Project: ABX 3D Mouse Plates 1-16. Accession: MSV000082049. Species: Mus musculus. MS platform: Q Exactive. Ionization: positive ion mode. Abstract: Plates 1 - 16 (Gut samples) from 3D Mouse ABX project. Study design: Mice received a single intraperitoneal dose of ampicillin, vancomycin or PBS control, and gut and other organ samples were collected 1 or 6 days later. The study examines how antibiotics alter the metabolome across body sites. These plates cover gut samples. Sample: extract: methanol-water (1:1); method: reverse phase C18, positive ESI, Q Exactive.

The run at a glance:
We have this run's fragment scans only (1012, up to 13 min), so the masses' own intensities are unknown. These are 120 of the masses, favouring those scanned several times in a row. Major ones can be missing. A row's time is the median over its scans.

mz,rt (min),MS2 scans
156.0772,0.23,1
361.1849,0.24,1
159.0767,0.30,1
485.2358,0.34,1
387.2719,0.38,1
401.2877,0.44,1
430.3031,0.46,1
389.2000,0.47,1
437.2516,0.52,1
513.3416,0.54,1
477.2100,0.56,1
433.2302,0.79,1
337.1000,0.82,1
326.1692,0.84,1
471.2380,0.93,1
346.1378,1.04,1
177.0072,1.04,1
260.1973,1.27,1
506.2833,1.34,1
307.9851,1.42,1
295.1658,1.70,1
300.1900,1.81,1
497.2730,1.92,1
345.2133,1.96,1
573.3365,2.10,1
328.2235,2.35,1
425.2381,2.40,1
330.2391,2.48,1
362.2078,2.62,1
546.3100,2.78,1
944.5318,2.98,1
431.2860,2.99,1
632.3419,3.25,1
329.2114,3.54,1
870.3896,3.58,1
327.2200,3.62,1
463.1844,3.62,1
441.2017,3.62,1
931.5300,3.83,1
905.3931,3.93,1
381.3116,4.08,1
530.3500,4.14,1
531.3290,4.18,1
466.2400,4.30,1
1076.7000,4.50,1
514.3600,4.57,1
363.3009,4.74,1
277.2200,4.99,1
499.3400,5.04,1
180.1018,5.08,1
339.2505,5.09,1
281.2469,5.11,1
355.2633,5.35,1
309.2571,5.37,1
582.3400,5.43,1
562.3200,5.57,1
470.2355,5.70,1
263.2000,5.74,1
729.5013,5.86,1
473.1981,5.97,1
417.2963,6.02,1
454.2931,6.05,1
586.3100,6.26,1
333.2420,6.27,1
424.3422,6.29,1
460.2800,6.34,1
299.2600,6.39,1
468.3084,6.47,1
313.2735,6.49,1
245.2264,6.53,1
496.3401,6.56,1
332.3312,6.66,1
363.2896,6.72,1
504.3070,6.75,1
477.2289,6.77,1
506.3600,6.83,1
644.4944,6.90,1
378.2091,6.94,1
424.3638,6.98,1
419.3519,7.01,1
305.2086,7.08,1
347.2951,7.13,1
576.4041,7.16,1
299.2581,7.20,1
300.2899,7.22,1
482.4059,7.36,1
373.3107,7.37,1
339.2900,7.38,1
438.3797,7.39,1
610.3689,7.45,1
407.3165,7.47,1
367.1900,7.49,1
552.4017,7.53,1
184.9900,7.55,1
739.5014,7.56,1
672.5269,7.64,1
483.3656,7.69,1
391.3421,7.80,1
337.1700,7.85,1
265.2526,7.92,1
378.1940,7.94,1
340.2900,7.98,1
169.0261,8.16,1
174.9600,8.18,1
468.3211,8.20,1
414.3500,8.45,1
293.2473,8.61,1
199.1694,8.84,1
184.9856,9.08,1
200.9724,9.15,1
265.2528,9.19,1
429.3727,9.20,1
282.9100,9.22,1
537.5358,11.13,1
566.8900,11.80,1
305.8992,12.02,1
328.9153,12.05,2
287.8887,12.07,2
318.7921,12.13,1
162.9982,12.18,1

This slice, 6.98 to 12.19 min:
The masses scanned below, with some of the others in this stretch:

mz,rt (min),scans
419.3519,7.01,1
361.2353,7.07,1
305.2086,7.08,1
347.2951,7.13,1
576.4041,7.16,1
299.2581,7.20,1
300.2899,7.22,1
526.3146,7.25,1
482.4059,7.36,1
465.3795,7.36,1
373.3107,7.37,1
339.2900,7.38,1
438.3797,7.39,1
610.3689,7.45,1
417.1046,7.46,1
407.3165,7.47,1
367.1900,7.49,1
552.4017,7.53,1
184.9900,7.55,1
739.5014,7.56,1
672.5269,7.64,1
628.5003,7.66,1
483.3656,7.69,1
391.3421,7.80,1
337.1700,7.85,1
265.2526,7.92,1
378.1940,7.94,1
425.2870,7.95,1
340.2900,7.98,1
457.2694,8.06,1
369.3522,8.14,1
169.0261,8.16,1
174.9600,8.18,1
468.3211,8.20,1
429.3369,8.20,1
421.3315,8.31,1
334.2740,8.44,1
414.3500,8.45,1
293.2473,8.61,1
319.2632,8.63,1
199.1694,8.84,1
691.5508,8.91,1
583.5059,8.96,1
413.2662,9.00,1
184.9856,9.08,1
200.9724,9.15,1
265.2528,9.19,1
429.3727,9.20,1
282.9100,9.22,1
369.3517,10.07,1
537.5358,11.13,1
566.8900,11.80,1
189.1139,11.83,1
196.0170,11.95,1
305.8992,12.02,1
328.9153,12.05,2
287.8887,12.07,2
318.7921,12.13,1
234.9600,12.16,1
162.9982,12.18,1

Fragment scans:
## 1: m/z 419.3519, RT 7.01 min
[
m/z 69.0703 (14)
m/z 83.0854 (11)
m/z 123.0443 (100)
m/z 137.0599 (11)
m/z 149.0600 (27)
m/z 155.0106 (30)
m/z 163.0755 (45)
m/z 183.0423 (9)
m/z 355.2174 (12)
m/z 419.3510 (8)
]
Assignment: Composition C27H47O3+; not identified further. Confidence 0.99.
Candidates for C27H46O3 [M+H]+, with the chance of each:
- 1-(3,5-dihydroxyphenyl)henicosan-2-one, CCCCCCCCCCCCCCCCCCCC(=O)Cc1cc(O)cc(O)c1: 0.05
- 2-(21-hydroxyhenicos-1-enyl)benzene-1,3-diol, OCCCCCCCCCCCCCCCCCCCC=Cc1c(O)cccc1O: 0.03
- OCCCCCCC=CCCCCCCCCCCCCCc1cc(O)cc(O)c1 (in silico): 0.03
- other: 0.89
Fragment ions:
- m/z 69.0703 C5H9+
- m/z 83.0854 C6H11+
- m/z 123.0443 C7H7O2+
- m/z 137.0599 C8H9O2+
- m/z 149.0600 C9H9O2+
- m/z 163.0755 C10H11O2+
- m/z 419.3510 precursor

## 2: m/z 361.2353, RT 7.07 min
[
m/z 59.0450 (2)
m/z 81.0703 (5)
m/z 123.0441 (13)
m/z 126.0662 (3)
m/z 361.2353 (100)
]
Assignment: Composition C20H34NaO4+; not identified further. Confidence 0.90.
Fragment ions:
- m/z 81.0703 C6H9+
- m/z 123.0441 C7H7O2+
- m/z 361.2353 precursor

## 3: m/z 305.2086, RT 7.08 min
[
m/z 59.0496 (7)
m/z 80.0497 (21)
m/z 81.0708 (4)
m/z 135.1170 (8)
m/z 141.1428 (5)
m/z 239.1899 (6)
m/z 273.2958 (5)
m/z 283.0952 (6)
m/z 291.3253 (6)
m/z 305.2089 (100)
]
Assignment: Composition C17H30NaO3+; not identified further. This ion alone may not settle the call.

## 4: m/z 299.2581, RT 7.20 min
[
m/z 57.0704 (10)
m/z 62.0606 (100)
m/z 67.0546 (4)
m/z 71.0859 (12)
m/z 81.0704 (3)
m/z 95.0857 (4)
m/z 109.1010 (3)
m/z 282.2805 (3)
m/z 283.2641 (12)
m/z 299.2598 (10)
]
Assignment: Tentative composition C18H35O3+. This scan alone may not settle the call. Some main peaks are unassigned, so the spectrum may be mixed.

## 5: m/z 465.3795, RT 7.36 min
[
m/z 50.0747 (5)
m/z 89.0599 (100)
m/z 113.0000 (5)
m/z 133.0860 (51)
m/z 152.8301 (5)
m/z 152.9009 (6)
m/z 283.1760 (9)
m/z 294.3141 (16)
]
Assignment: Likely formula C25H52O7 ([M+H]+, ion C25H53O7+). Confidence 0.84. Likely class: Organooxygen compounds.
Candidates for C25H52O7 [M+H]+, with the chance of each:
- CCCCCCCCCCCCCOCCOCCOCCOCCOCCOCCO: 0.46
- CC(C)CCCCCCCCCCOCCOCCOCCOCCOCCOCCO: 0.07
- other: 0.47
Fragment ions:
- m/z 283.1760 C12H27O7+

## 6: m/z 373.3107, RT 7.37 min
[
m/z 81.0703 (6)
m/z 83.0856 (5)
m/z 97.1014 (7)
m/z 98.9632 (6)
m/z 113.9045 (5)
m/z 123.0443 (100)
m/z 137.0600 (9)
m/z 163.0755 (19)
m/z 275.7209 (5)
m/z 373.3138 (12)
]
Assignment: Composition C25H41O2+; not identified further. This ion alone may not settle the call. Confidence 0.96.
Fragment ions:
- m/z 81.0703 C6H9+
- m/z 83.0856 C6H11+
- m/z 97.1014 C7H13+
- m/z 123.0443 C7H7O2+
- m/z 137.0600 C8H9O2+
- m/z 163.0755 C10H11O2+
- m/z 373.3138 precursor

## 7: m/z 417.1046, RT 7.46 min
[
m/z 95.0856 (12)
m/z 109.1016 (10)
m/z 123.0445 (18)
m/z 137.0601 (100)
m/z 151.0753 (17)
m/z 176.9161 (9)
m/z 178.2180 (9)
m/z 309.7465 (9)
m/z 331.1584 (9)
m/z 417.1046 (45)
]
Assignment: Small ions: 123.0445 C7H7O2+, 109.1016 C8H13+, 95.0856 C7H11+. Formula candidates: C17H21O12+ 0.23; C18H17N4O8+ 0.14. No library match.

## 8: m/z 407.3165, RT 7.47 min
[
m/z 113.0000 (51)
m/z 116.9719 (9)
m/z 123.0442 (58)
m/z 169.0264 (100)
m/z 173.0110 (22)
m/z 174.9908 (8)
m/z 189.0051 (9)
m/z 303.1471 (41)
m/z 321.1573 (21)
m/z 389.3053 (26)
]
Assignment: Tentative composition C25H43O4+. Some main peaks are unassigned, so the spectrum may be mixed.

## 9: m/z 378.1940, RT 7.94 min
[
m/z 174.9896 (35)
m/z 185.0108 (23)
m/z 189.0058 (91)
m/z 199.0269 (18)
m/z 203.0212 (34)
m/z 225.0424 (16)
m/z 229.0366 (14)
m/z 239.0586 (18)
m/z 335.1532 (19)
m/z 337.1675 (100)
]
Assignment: Likely metal adduct ion. Confidence 0.69.

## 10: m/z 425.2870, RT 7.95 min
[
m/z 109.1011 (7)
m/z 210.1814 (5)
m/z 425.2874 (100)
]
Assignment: Tentative composition C22H42NaO6+. This ion alone may not settle the call. Confidence 0.70.
Fragment ions:
- m/z 109.1011 C8H13+
- m/z 425.2874 precursor

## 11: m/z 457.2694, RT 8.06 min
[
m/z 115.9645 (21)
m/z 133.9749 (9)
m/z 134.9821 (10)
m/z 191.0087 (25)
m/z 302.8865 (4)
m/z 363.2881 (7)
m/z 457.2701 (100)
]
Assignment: Tentative composition C22H43NaO6P+. Confidence 0.59.
Candidates for C22H43O6P [M+Na]+, with the chance of each:
- CCCCCCCCCCCCCCCCCC(=O)OCC1COP(=O)(OC)O1 (in silico): 0.14
- other: 0.86
Fragment ions:
- m/z 134.9821 CH5NaO4P+
- m/z 191.0087 C4H9NaO5P+
- m/z 363.2881 C21H40NaO3+ loss of CH3O3P
- m/z 457.2701 precursor

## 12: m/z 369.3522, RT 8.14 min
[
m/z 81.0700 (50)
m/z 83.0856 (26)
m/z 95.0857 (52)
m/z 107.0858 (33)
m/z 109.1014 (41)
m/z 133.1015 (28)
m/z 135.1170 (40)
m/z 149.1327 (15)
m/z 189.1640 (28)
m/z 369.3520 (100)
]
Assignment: Composition C27H45+; not identified further. Confidence 1.00.
Fragment ions:
- m/z 81.0700 C6H9+
- m/z 83.0856 C6H11+
- m/z 95.0857 C7H11+
- m/z 107.0858 C8H11+
- m/z 109.1014 C8H13+
- m/z 133.1015 C10H13+
- m/z 135.1170 C10H15+
- m/z 149.1327 C11H17+
- m/z 189.1640 C14H21+
- m/z 369.3520 precursor

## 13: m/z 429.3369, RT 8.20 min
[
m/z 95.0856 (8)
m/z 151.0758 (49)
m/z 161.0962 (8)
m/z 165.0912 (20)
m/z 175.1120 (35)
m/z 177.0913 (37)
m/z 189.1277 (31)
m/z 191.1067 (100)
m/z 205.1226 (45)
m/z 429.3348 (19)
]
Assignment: Composition C28H45O3+; not identified further. Confidence 1.00.
Fragment ions:
- m/z 95.0856 C7H11+
- m/z 151.0758 C9H11O2+
- m/z 161.0962 C11H13O+
- m/z 165.0912 C10H13O2+
- m/z 175.1120 C12H15O+
- m/z 177.0913 C11H13O2+
- m/z 189.1277 C13H17O+
- m/z 191.1067 C12H15O2+
- m/z 205.1226 C13H17O2+
- m/z 429.3348 precursor

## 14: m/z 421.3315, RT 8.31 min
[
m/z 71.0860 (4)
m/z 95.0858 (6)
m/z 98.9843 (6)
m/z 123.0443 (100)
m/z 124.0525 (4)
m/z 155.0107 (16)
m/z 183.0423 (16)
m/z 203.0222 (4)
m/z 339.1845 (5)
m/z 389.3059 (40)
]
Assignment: Likely formula C26H44O4 ([M+H]+, ion C26H45O4+). Confidence 0.93.
Fragment ions:
- m/z 95.0858 C7H11+
- m/z 123.0443 C7H7O2+
- m/z 389.3059 C25H41O3+ loss of CH4O

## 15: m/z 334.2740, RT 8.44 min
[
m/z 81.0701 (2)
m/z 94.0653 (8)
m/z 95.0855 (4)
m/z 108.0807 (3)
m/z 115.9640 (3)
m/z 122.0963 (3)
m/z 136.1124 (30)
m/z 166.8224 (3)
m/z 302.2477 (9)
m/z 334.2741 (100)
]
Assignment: Composition C21H36NO2+; not identified further. Confidence 1.00.
Fragment ions:
- m/z 81.0701 C6H9+
- m/z 94.0653 C6H8N+
- m/z 95.0855 C7H11+
- m/z 108.0807 C7H10N+
- m/z 122.0963 C8H12N+
- m/z 136.1124 C9H14N+
- m/z 302.2477 C20H32NO+ loss of CH4O
- m/z 334.2741 precursor

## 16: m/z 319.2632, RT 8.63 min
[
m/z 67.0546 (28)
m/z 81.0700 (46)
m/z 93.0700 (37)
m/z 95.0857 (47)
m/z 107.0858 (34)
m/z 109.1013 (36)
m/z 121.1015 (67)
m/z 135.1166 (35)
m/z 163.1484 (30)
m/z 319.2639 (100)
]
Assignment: Composition C21H35O2+; not identified further. Confidence 1.00.
Fragment ions:
- m/z 67.0546 C5H7+
- m/z 81.0700 C6H9+
- m/z 93.0700 C7H9+
- m/z 95.0857 C7H11+
- m/z 107.0858 C8H11+
- m/z 109.1013 C8H13+
- m/z 121.1015 C9H13+
- m/z 135.1166 C10H15+
- m/z 163.1484 C12H19+
- m/z 319.2639 precursor

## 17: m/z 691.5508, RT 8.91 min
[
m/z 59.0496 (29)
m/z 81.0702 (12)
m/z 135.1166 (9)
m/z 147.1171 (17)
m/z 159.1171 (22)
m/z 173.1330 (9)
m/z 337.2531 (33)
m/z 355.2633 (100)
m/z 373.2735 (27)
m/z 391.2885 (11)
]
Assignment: Formula candidates: C42H75O7+ 0.73. Top candidate: [M+H]+ of C42H74O7. Assuming C42H75O7+: peaks explained: 373.2735 C24H37O3+, 355.2633 C24H35O2+, 337.2531 C24H33O+, 173.1330 C13H17+, 159.1171 C12H15+, 147.1171 C11H15+, 135.1166 C10H15+, 81.0702 C6H9+, 59.0496 C3H7O+. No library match.

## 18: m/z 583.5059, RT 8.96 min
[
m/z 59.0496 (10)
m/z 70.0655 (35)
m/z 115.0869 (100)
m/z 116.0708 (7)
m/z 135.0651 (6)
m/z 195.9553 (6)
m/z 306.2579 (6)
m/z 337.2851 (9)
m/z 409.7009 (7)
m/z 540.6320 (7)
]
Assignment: Likely formula C34H66N2O5 ([M+H]+, ion C34H67N2O5+). Confidence 0.97.
Candidates for C34H66N2O5 [M+H]+, with the chance of each:
- NAOrn 14:0/15:0, CCCCCCCCCCCCCC(=O)OC(CCCCCCC)CCCCCCC(=O)NC(CCCN)C(=O)O: 0.11
- 5-amino-2-(9-decanoyloxynonadecanoylamino)pentanoic acid, CCCCCCCCCCC(CCCCCCCC(=O)NC(CCCN)C(=O)O)OC(=O)CCCCCCCCC: 0.04
- 5-amino-2-(9-undecanoyloxyoctadecanoylamino)pentanoic acid, CCCCCCCCCCC(=O)OC(CCCCCCCCC)CCCCCCCC(=O)NC(CCCN)C(=O)O: 0.04
- other: 0.81
Fragment ions:
- m/z 59.0496 C3H7O+
- m/z 70.0655 C4H8N+
- m/z 115.0869 C5H11N2O+
- m/z 116.0708 C5H10NO2+
- m/z 135.0651 C5H11O4+
- m/z 337.2851 C20H37N2O2+

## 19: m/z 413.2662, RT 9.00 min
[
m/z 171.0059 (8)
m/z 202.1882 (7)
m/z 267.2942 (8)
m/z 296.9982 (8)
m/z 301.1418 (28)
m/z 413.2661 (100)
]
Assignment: Likely formula C24H38O4 ([M+Na]+, ion C24H38NaO4+). Confidence 0.84.
Fragment ions:
- m/z 301.1418 C16H22NaO4+
- m/z 413.2661 precursor

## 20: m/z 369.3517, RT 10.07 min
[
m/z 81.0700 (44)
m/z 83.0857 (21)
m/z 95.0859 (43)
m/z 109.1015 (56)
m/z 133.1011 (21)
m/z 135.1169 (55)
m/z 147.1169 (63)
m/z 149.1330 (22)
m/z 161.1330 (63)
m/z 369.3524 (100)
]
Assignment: Composition C27H45+; not identified further. Confidence 1.00. Likely class: Steroids and steroid derivatives.
Fragment ions:
- m/z 81.0700 C6H9+
- m/z 83.0857 C6H11+
- m/z 95.0859 C7H11+
- m/z 109.1015 C8H13+
- m/z 133.1011 C10H13+
- m/z 135.1169 C10H15+
- m/z 147.1169 C11H15+
- m/z 149.1330 C11H17+
- m/z 161.1330 C12H17+
- m/z 369.3524 precursor

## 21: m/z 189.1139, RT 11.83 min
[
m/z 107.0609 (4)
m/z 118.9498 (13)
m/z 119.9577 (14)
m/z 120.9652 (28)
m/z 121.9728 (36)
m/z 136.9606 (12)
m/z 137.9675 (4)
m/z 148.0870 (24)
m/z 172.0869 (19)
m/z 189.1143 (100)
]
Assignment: Composition C10H13N4+; not identified further. May be an in-source fragment.

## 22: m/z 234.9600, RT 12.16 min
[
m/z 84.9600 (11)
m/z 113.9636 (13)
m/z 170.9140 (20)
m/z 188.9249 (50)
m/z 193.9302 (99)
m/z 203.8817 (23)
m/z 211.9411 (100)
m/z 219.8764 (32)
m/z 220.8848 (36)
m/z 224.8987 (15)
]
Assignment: Likely inorganic or metal-containing ion. Confidence 0.80.

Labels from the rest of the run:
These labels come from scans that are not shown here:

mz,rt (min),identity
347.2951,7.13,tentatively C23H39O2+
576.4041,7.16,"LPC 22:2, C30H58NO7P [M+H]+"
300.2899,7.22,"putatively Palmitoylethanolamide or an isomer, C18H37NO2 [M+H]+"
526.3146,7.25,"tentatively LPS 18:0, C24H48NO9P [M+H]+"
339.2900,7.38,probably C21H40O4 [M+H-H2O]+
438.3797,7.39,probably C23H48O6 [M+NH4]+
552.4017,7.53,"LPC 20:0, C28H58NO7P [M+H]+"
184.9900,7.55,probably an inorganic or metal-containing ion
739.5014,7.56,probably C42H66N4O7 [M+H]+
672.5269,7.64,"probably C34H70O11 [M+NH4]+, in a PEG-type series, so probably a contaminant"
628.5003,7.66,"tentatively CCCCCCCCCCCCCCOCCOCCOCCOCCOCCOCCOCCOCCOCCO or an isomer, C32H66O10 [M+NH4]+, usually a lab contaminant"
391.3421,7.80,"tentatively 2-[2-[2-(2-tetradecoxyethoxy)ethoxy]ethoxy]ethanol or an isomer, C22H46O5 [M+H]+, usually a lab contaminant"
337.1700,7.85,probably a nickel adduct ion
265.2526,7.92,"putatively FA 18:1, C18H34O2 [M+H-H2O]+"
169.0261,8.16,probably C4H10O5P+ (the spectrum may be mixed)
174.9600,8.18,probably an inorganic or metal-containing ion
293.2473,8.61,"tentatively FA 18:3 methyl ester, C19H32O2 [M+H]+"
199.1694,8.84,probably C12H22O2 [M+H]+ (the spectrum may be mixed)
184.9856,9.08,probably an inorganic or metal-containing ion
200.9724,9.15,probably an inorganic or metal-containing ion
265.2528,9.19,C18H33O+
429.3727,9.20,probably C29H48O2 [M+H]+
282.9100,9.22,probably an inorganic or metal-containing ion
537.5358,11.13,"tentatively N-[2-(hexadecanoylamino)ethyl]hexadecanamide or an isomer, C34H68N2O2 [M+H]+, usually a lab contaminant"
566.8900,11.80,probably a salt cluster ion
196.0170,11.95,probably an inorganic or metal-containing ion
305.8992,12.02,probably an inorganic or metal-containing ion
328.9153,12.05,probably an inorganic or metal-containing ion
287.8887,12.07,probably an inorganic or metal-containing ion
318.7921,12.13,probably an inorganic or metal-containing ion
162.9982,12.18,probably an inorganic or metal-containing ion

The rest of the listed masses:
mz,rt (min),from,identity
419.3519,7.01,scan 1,C27H47O3+
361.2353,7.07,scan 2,C20H34NaO4+
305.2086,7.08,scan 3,probably C17H30NaO3+
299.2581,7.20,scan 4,tentatively C18H35O3+ (the spectrum may be mixed)
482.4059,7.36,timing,probably [M+NH4]+ of the molecule that gives 465.3795 (C25H52O7)
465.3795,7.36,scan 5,probably C25H52O7 [M+H]+
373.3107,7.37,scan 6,probably C25H41O2+
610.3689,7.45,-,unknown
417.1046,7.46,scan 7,unknown
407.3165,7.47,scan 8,tentatively C25H43O4+ (the spectrum may be mixed)
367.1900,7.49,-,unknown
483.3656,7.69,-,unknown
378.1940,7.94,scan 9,probably a metal adduct ion
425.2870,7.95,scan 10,tentatively C22H42NaO6+
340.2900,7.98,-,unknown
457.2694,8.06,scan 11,tentatively C22H43NaO6P+
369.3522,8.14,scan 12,C27H45+
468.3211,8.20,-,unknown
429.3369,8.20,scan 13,C28H45O3+
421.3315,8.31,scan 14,probably C26H44O4 [M+H]+
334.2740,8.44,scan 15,C21H36NO2+
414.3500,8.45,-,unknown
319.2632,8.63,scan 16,C21H35O2+
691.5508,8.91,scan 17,unknown
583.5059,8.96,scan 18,probably C34H66N2O5 [M+H]+
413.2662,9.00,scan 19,probably C24H38O4 [M+Na]+
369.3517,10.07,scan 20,C27H45+
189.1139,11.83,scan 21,probably C10H13N4+
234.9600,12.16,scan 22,probably an inorganic or metal-containing ion

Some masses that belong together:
- At 7.36 min, 2 masses probably come from one molecule, C25H52O7: 465.3795 [M+H]+ and 482.4059 [M+NH4]+.